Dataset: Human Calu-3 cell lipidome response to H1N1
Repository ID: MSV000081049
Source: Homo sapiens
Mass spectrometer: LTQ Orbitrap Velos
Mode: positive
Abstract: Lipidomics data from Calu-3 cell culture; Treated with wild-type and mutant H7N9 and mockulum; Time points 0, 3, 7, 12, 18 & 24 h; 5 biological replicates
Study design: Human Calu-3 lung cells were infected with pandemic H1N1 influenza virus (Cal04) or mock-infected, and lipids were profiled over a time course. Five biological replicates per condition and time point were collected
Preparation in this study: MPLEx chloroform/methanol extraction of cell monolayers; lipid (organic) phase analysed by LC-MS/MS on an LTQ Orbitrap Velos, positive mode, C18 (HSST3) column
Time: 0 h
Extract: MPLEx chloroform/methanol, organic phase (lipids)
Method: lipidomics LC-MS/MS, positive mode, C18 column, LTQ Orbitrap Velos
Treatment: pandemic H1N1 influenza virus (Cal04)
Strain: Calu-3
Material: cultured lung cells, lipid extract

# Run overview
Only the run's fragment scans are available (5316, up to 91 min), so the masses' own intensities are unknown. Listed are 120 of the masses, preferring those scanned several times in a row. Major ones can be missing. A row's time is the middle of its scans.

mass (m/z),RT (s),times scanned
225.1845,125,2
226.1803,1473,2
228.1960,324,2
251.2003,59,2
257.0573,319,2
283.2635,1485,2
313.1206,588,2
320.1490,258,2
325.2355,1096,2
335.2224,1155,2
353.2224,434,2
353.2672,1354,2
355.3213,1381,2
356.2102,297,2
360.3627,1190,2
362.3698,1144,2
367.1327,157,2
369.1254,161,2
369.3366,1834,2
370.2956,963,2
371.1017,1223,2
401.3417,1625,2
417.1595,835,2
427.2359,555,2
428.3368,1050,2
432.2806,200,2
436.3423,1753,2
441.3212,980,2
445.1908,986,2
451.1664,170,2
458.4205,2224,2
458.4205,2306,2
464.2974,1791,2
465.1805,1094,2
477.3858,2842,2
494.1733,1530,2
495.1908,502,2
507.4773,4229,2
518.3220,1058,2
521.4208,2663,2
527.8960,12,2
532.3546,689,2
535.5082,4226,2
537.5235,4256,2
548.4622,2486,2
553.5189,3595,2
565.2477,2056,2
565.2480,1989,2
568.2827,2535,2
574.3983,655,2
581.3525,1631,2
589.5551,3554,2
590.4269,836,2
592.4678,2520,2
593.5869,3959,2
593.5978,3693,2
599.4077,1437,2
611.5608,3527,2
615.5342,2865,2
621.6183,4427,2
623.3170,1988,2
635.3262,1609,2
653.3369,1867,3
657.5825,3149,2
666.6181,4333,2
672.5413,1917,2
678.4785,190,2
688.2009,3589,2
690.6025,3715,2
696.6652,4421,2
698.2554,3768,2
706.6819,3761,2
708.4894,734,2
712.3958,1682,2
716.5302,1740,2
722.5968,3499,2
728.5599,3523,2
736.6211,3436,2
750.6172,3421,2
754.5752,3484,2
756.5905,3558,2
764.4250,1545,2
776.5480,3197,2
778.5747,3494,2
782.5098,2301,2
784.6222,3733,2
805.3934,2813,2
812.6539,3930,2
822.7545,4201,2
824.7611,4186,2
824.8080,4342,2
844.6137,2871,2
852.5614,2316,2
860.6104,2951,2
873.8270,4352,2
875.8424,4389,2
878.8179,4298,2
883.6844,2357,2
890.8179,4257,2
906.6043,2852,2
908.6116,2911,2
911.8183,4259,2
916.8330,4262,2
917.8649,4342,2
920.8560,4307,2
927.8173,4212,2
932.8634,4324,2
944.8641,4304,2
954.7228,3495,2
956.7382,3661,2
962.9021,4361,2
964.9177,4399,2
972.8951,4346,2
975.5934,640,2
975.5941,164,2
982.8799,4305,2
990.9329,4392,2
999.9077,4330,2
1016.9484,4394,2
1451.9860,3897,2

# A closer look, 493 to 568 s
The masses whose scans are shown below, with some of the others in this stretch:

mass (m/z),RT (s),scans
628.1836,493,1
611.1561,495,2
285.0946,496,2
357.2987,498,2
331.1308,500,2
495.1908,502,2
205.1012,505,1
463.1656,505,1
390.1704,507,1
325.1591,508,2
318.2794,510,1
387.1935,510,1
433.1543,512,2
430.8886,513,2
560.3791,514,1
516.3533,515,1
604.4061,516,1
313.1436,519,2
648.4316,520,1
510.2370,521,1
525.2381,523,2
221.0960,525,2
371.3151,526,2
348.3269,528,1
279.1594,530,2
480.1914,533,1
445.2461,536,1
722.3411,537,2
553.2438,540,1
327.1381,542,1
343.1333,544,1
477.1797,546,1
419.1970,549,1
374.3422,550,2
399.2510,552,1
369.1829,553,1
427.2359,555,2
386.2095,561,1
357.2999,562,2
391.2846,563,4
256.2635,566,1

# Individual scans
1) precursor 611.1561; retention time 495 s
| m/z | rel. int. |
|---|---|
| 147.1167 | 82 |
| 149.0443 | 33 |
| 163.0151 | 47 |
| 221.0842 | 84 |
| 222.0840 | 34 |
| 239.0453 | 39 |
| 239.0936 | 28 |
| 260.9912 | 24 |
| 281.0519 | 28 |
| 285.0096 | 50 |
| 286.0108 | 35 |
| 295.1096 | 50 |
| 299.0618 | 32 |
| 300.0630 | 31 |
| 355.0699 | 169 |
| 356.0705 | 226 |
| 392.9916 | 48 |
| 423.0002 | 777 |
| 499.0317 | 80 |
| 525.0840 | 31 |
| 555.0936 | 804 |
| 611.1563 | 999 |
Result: Neutral losses: C4H8 to 555.0936. Fragments with one fitting formula: 147.1167 C11H15+.

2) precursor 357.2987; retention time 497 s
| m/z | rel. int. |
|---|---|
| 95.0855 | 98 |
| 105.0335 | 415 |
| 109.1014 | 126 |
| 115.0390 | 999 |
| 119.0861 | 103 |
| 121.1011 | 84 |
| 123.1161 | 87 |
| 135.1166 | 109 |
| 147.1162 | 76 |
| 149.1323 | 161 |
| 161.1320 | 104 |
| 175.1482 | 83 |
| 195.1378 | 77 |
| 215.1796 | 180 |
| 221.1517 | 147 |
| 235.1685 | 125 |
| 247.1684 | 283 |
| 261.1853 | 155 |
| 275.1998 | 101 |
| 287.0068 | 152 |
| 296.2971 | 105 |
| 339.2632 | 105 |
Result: Ion C21H41O4+, likely [M+H]+ of C21H40O4; structure open. A better scan would help confirm this.
Peaks:
  95.0855: C7H11+
  105.0335: C7H5O+
  109.1014: C8H13+
  115.0390: C5H7O3+
  119.0861: C9H11+
  121.1011: C9H13+
  123.1161: C9H15+
  135.1166: C10H15+
  147.1162: C11H15+
  149.1323: C11H17+
  161.1320: C12H17+
  175.1482: C13H19+
  195.1378: C12H19O2+

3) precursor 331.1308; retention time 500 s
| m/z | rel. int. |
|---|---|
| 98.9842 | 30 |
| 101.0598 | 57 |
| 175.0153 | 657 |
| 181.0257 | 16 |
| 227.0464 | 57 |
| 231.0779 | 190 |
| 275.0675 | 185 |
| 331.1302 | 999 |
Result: Tentative composition C15H24O6P+.
Candidates for C15H23O6P [M+H]+, with the chance of each:
  CCCCOP(=O)(OCC1(CO)COC1)Oc1ccccc1 (in silico): 0.15
  something else: 0.85
Peaks:
  98.9842: H4O4P+
  101.0598: C5H9O2+
  175.0153: C6H8O4P+
  227.0464: C10H12O4P+
  231.0779: C10H16O4P+
  275.0675: C11H16O6P+ (C4H8 lost)
  331.1302: C15H24O6P+ (precursor)

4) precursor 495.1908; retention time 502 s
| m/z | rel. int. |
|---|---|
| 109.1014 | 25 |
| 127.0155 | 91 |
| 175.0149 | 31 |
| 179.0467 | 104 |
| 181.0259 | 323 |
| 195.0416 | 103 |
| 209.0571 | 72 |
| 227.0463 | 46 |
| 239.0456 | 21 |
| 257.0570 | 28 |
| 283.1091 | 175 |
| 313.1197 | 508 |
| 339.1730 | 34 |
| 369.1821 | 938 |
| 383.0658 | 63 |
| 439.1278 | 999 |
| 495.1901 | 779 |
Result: Tentative formulas, best first: C21H37O9P2+, score 0.67. Top candidate: [M+H]+ of C21H36O9P2. Assuming C21H37O9P2+: assigned product ions: 439.1278 C17H29O9P2+, 383.0658 C13H21O9P2+, 369.1821 C19H30O5P+, 313.1197 C15H22O5P+, 283.1091 C14H20O4P+, 227.0463 C10H12O4P+, 209.0571 C7H14O5P+, 195.0416 C6H12O5P+, 181.0259 C5H10O5P+, 179.0467 C6H12O4P+, 127.0155 C2H8O4P+. Neutral losses: C4H8 to 439.1278.

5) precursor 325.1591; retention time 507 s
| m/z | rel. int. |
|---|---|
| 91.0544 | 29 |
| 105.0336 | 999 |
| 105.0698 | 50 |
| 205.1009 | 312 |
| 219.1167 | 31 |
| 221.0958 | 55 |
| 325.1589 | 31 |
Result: Ion formula C24H21O+; adduct and structure open.
Peaks:
  105.0336: C7H5O+
  105.0698: C8H9+
  205.1009: C16H13+
  221.0958: C16H13O+
  325.1589: C24H21O+ (precursor)

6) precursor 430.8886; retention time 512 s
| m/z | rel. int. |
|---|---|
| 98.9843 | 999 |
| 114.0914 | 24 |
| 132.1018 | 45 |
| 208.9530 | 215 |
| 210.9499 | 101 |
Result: Likely inorganic or metal-containing ion.

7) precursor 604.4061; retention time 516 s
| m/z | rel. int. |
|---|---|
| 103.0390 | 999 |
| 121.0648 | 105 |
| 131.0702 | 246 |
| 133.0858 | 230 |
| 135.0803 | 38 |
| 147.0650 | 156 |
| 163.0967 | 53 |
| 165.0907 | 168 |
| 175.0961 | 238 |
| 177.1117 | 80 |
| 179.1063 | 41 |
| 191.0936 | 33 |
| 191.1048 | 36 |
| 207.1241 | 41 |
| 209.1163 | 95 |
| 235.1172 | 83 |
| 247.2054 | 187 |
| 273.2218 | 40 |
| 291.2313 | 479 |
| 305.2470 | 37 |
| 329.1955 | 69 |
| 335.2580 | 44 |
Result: [M+NH4]+ of C31H54O10; a weak lead is CCCCCCCCCc1ccc(OCCOCCOCCOCCOCCOCCOCCOCC(=O)O)cc1 or something close to it.
Candidates for C31H54O10 [M+NH4]+, with the chance of each:
  CCCCCCCCCc1ccc(OCCOCCOCCOCCOCCOCCOCCOCC(=O)O)cc1: 0.36
  CCC(C)CCC(CC)c1ccc(OCCOCCOCCOCCOCCOCCOCCOCC(=O)O)cc1: 0.06
  something else: 0.58
Peaks:
  103.0390: C4H7O3+
  121.0648: C8H9O+
  131.0702: C6H11O3+
  133.0858: C6H13O3+
  147.0650: C6H11O4+
  163.0967: C7H15O4+
  165.0907: C10H13O2+
  175.0961: C8H15O4+
  177.1117: C8H17O4+
  179.1063: C11H15O2+
  209.1163: C12H17O3+
  235.1172: C10H19O6+
  247.2054: C17H27O+
  273.2218: C19H29O+
  291.2313: C19H31O2+
  329.1955: C17H29O6+
  335.2580: C21H35O3+

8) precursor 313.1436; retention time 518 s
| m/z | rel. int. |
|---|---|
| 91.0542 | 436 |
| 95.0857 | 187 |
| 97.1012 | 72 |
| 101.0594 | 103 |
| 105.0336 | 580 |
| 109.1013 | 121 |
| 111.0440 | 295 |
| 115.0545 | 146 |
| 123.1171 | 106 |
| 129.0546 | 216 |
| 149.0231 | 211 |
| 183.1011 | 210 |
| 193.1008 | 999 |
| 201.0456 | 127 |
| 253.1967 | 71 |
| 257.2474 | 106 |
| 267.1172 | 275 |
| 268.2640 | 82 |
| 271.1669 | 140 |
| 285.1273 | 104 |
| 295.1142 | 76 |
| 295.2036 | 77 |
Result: Ion C19H21O4+, likely [M+H]+ of C19H20O4; structure open.
Candidates for C19H20O4 [M+H]+, with the chance of each:
  (3-acetyloxy-1,3-diphenylpropyl) acetate, CC(=O)OC(CC(OC(C)=O)c1ccccc1)c1ccccc1: 0.32
  something else: 0.68
Peaks:
  91.0542: C7H7+
  95.0857: C7H11+
  97.1012: C7H13+
  101.0594: C5H9O2+
  105.0336: C7H5O+
  109.1013: C8H13+
  111.0440: C6H7O2+
  115.0545: C9H7+
  123.1171: C9H15+
  129.0546: C6H9O3+
  149.0231: C8H5O3+
  183.1011: C10H15O3+
  193.1008: C15H13+

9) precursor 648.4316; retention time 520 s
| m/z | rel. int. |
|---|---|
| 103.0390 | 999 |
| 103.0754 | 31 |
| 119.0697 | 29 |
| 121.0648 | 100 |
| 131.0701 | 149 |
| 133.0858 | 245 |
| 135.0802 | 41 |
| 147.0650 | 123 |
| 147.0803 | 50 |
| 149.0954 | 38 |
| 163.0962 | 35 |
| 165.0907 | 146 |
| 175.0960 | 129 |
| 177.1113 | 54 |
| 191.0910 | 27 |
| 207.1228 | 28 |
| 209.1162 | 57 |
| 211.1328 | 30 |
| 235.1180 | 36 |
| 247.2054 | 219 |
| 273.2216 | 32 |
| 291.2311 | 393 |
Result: Ion C33H62NO11+, likely [M+NH4]+ of C33H58O11; structure open.
Candidates for C33H58O11 [M+NH4]+, with the chance of each:
  CCCCCCCCCc1ccc(OCCOCCOCCOCCOCCOCCOCCOCCOCC(=O)O)cc1 (in silico): 0.19
  CCC(C)CCC(CC)c1ccc(OCCOCCOCCOCCOCCOCCOCCOCCOCC(=O)O)cc1: 0.05
  something else: 0.76
Peaks:
  103.0390: C4H7O3+
  121.0648: C8H9O+
  131.0701: C6H11O3+
  133.0858: C6H13O3+
  135.0802: C9H11O+
  147.0650: C6H11O4+
  147.0803: C10H11O+
  165.0907: C10H13O2+
  175.0960: C8H15O4+
  177.1113: C8H17O4+
  209.1162: C12H17O3+
  247.2054: C17H27O+
  291.2311: C19H31O2+

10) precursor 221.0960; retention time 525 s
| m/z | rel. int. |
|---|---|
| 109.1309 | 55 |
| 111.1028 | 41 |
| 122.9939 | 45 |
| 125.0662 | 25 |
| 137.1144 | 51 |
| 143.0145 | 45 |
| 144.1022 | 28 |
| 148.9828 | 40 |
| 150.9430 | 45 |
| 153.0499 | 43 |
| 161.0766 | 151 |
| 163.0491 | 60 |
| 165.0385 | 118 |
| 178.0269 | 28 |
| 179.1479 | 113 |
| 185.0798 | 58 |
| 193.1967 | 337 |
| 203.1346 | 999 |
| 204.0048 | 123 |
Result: Ion formula C16H13O+; adduct and structure open. A better scan would help confirm this. Much of the strong signal is not assigned to this ion.

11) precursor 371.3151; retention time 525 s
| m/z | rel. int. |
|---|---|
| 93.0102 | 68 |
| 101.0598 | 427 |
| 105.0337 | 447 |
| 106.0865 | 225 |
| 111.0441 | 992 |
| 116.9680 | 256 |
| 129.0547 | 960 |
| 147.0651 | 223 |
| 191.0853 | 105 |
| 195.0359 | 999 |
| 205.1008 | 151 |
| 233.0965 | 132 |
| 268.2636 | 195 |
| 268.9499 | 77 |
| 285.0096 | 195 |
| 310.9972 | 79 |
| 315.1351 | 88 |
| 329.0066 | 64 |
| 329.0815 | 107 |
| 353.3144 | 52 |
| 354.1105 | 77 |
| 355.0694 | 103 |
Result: Ion formula C22H43O4+; adduct and structure open. Likely class: Fatty Acyls.
Peaks:
  101.0598: C5H9O2+
  105.0337: C7H5O+
  111.0441: C6H7O2+
  129.0547: C6H9O3+
  147.0651: C6H11O4+

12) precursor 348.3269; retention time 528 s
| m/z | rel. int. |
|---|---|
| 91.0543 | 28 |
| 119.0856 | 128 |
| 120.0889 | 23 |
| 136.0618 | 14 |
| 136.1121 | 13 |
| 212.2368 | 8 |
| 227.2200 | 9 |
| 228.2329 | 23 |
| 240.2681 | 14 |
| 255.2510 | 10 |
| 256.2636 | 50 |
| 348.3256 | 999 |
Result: Ion formula C23H42NO+; adduct and structure open. Likely class: Benzene and substituted derivatives.
Peaks:
  91.0543: C7H7+
  119.0856: C9H11+
  136.1121: C9H14N+
  212.2368: C14H30N+
  228.2329: C14H30NO+
  240.2681: C16H34N+
  256.2636: C16H34NO+ (C7H8 lost)
  348.3256: C23H42NO+ (precursor)

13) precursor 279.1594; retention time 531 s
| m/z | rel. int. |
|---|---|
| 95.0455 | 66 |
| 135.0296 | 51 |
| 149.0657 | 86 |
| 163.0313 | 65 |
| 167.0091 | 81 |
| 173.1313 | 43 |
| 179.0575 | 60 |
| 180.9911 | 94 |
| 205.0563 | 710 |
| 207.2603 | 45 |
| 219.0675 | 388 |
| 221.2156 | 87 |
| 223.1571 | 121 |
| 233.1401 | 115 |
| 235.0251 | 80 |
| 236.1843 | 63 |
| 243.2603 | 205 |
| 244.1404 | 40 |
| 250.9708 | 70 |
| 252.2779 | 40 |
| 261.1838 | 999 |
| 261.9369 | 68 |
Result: Ion formula C16H23O4+; adduct and structure open. A better scan would help confirm this. Much of the strong signal is not assigned to this ion.

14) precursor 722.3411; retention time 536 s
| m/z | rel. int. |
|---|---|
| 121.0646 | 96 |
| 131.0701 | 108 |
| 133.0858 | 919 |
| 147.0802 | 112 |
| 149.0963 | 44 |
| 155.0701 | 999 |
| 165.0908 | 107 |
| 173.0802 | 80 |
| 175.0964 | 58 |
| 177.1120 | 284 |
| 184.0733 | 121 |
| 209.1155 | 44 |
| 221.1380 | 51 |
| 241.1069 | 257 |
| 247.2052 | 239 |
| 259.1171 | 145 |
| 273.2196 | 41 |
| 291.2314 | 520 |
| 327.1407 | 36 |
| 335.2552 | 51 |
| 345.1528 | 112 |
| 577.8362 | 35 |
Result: Fragments with one fitting formula: 155.0701 C8H11O3+, 133.0858 C6H13O3+, 131.0701 C6H11O3+, 121.0646 C8H9O+. Possible markers: 133.0858 (polyethylene glycol unit).

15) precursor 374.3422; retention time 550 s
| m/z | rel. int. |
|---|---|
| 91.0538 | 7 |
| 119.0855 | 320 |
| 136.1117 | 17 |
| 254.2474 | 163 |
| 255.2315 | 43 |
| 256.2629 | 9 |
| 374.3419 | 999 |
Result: Ion C25H44NO+, likely [M+H]+ of C25H43NO; structure open.
Candidates for C25H43NO [M+H]+, with the chance of each:
  CCCCCCCCCCCCCCCC(=O)NC(C)Cc1ccccc1 (in silico): 0.18
  CCCCCCCCCCCCCCCC(=O)NCC(C)c1ccccc1 (in silico): 0.03
  something else: 0.79
Peaks:
  119.0855: C9H11+
  136.1117: C9H14N+
  254.2474: C16H32NO+
  374.3419: C25H44NO+ (precursor)

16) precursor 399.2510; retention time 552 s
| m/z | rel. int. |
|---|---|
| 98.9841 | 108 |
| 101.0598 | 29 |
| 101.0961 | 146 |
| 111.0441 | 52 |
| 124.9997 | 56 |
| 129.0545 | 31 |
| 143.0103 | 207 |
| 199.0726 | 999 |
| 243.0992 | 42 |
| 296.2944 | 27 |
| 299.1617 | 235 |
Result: Formula C18H39O7P, ion [M+H]+. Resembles Tri(butoxyethyl)phosphate (O(CCCC)CCOP(=O)(OCCOCCCC)OCCOCCCC) but not peak for peak; possibly an isomer. Compound class: Organic phosphoric acids and derivatives.
Peaks:
  98.9841: H4O4P+
  101.0961: C6H13O+
  124.9997: C2H6O4P+
  143.0103: C2H8O5P+
  199.0726: C6H16O5P+
  243.0992: C8H20O6P+
  299.1617: C12H28O6P+

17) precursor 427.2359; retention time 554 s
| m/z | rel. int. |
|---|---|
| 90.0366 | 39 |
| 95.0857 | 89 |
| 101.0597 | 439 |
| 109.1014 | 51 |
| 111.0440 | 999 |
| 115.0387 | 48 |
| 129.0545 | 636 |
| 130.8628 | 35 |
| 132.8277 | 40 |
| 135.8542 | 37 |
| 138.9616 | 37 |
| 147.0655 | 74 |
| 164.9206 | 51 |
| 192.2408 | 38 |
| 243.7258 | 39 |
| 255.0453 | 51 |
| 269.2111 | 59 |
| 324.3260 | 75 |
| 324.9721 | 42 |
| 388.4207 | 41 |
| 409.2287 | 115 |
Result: Tentative formulas, best first: C19H41O6P2+, score 0.47; C22H36ClN2O4+, score 0.19. Fragments with one fitting formula: 129.0545 C6H9O3+, 111.0440 C6H7O2+, 109.1014 C8H13+, 101.0597 C5H9O2+, 95.0857 C7H11+.

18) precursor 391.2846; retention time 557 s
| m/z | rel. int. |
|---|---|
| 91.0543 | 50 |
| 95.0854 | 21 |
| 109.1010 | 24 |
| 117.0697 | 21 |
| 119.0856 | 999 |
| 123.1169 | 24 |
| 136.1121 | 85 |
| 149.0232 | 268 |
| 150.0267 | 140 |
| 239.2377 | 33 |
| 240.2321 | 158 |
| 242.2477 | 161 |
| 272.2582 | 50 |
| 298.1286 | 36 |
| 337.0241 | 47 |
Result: Ion C24H39O4+, likely [M+H]+ of C24H38O4; structure open.
Peaks:
  91.0543: C7H7+
  119.0856: C9H11+
  149.0232: C8H5O3+

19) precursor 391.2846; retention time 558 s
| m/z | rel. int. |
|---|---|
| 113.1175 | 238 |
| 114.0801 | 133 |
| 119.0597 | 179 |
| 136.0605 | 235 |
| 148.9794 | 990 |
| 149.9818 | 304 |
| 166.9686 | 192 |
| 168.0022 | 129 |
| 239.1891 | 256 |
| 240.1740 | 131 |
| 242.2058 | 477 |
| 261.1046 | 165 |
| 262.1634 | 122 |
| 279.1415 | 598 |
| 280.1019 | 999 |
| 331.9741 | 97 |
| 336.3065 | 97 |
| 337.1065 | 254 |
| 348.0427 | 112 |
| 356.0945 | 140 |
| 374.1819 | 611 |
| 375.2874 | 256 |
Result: Ion formula C24H39O4+; adduct and structure open. A better scan would help confirm this. Much of the strong signal is not assigned to this ion.

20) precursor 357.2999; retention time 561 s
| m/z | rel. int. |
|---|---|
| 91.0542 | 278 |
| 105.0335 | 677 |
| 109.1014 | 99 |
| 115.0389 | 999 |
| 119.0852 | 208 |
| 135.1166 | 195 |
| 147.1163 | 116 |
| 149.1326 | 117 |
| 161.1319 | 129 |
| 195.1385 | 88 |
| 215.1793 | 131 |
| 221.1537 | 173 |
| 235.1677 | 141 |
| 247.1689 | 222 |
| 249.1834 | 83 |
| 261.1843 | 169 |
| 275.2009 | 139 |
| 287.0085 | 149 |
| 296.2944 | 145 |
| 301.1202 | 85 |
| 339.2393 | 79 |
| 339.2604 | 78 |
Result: Ion formula C21H41O4+; adduct and structure open.
Peaks:
  91.0542: C7H7+
  105.0335: C7H5O+
  109.1014: C8H13+
  115.0389: C5H7O3+
  119.0852: C9H11+
  135.1166: C10H15+
  147.1163: C11H15+
  149.1326: C11H17+
  161.1319: C12H17+
  195.1385: C12H19O2+

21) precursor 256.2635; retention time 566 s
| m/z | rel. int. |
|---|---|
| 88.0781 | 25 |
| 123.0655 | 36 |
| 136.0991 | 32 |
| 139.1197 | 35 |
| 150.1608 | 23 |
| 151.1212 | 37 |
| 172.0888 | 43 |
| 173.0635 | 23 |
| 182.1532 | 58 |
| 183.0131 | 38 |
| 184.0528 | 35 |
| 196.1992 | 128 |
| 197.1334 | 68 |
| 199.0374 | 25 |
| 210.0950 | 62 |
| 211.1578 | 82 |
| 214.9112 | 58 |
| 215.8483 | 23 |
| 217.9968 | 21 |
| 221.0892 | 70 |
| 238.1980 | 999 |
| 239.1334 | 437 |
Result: Tentative composition C16H34NO+. Much of the strong signal is not assigned to this ion.

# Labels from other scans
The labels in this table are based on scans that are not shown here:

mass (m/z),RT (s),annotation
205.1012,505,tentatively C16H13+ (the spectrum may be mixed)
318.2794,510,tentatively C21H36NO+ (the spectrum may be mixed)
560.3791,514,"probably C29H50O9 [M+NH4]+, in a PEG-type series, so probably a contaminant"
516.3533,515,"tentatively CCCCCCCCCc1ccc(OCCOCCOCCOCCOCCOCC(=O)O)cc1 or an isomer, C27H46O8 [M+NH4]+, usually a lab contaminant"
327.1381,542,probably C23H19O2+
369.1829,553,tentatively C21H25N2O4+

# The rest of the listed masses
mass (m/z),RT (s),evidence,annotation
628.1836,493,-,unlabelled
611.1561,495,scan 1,unlabelled
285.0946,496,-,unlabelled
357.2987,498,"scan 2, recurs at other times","probably C21H40O4 [M+H]+ (perhaps background, or a peak's tail)"
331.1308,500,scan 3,tentatively C15H24O6P+
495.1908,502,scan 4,unlabelled
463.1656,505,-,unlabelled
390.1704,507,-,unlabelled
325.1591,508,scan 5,C24H21O+
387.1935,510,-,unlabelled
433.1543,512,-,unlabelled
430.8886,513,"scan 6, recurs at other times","probably an inorganic or metal-containing ion (perhaps background, or a peak's tail)"
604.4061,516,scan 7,"tentatively CCCCCCCCCc1ccc(OCCOCCOCCOCCOCCOCCOCCOCC(=O)O)cc1 or an isomer, C31H54O10 [M+NH4]+, usually a lab contaminant"
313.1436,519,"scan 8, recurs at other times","probably C19H20O4 [M+H]+ (perhaps background, or a peak's tail)"
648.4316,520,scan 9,probably C33H58O11 [M+NH4]+
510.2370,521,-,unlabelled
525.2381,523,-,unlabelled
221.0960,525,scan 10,probably C16H13O+ (the spectrum may be mixed)
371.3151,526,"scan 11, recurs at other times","C22H43O4+ (perhaps background, or a peak's tail)"
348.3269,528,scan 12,C23H42NO+
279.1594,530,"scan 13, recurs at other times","probably C16H23O4+ (the spectrum may be mixed) (perhaps background, or a peak's tail)"
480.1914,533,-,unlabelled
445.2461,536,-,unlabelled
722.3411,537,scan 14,unlabelled
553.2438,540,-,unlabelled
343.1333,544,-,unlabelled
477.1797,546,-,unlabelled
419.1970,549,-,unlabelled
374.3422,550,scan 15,probably C25H43NO [M+H]+
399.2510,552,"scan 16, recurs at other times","tentatively Tri(butoxyethyl)phosphate or an isomer, C18H39O7P [M+H]+, usually a lab contaminant (perhaps background, or a peak's tail)"
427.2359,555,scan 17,unlabelled
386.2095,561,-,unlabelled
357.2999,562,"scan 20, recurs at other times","C21H41O4+ (perhaps background, or a peak's tail)"
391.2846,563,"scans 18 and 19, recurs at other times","probably C24H38O4 [M+H]+ (perhaps background, or a peak's tail)"
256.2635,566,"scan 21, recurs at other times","tentatively C16H34NO+ (the spectrum may be mixed) (perhaps background, or a peak's tail)"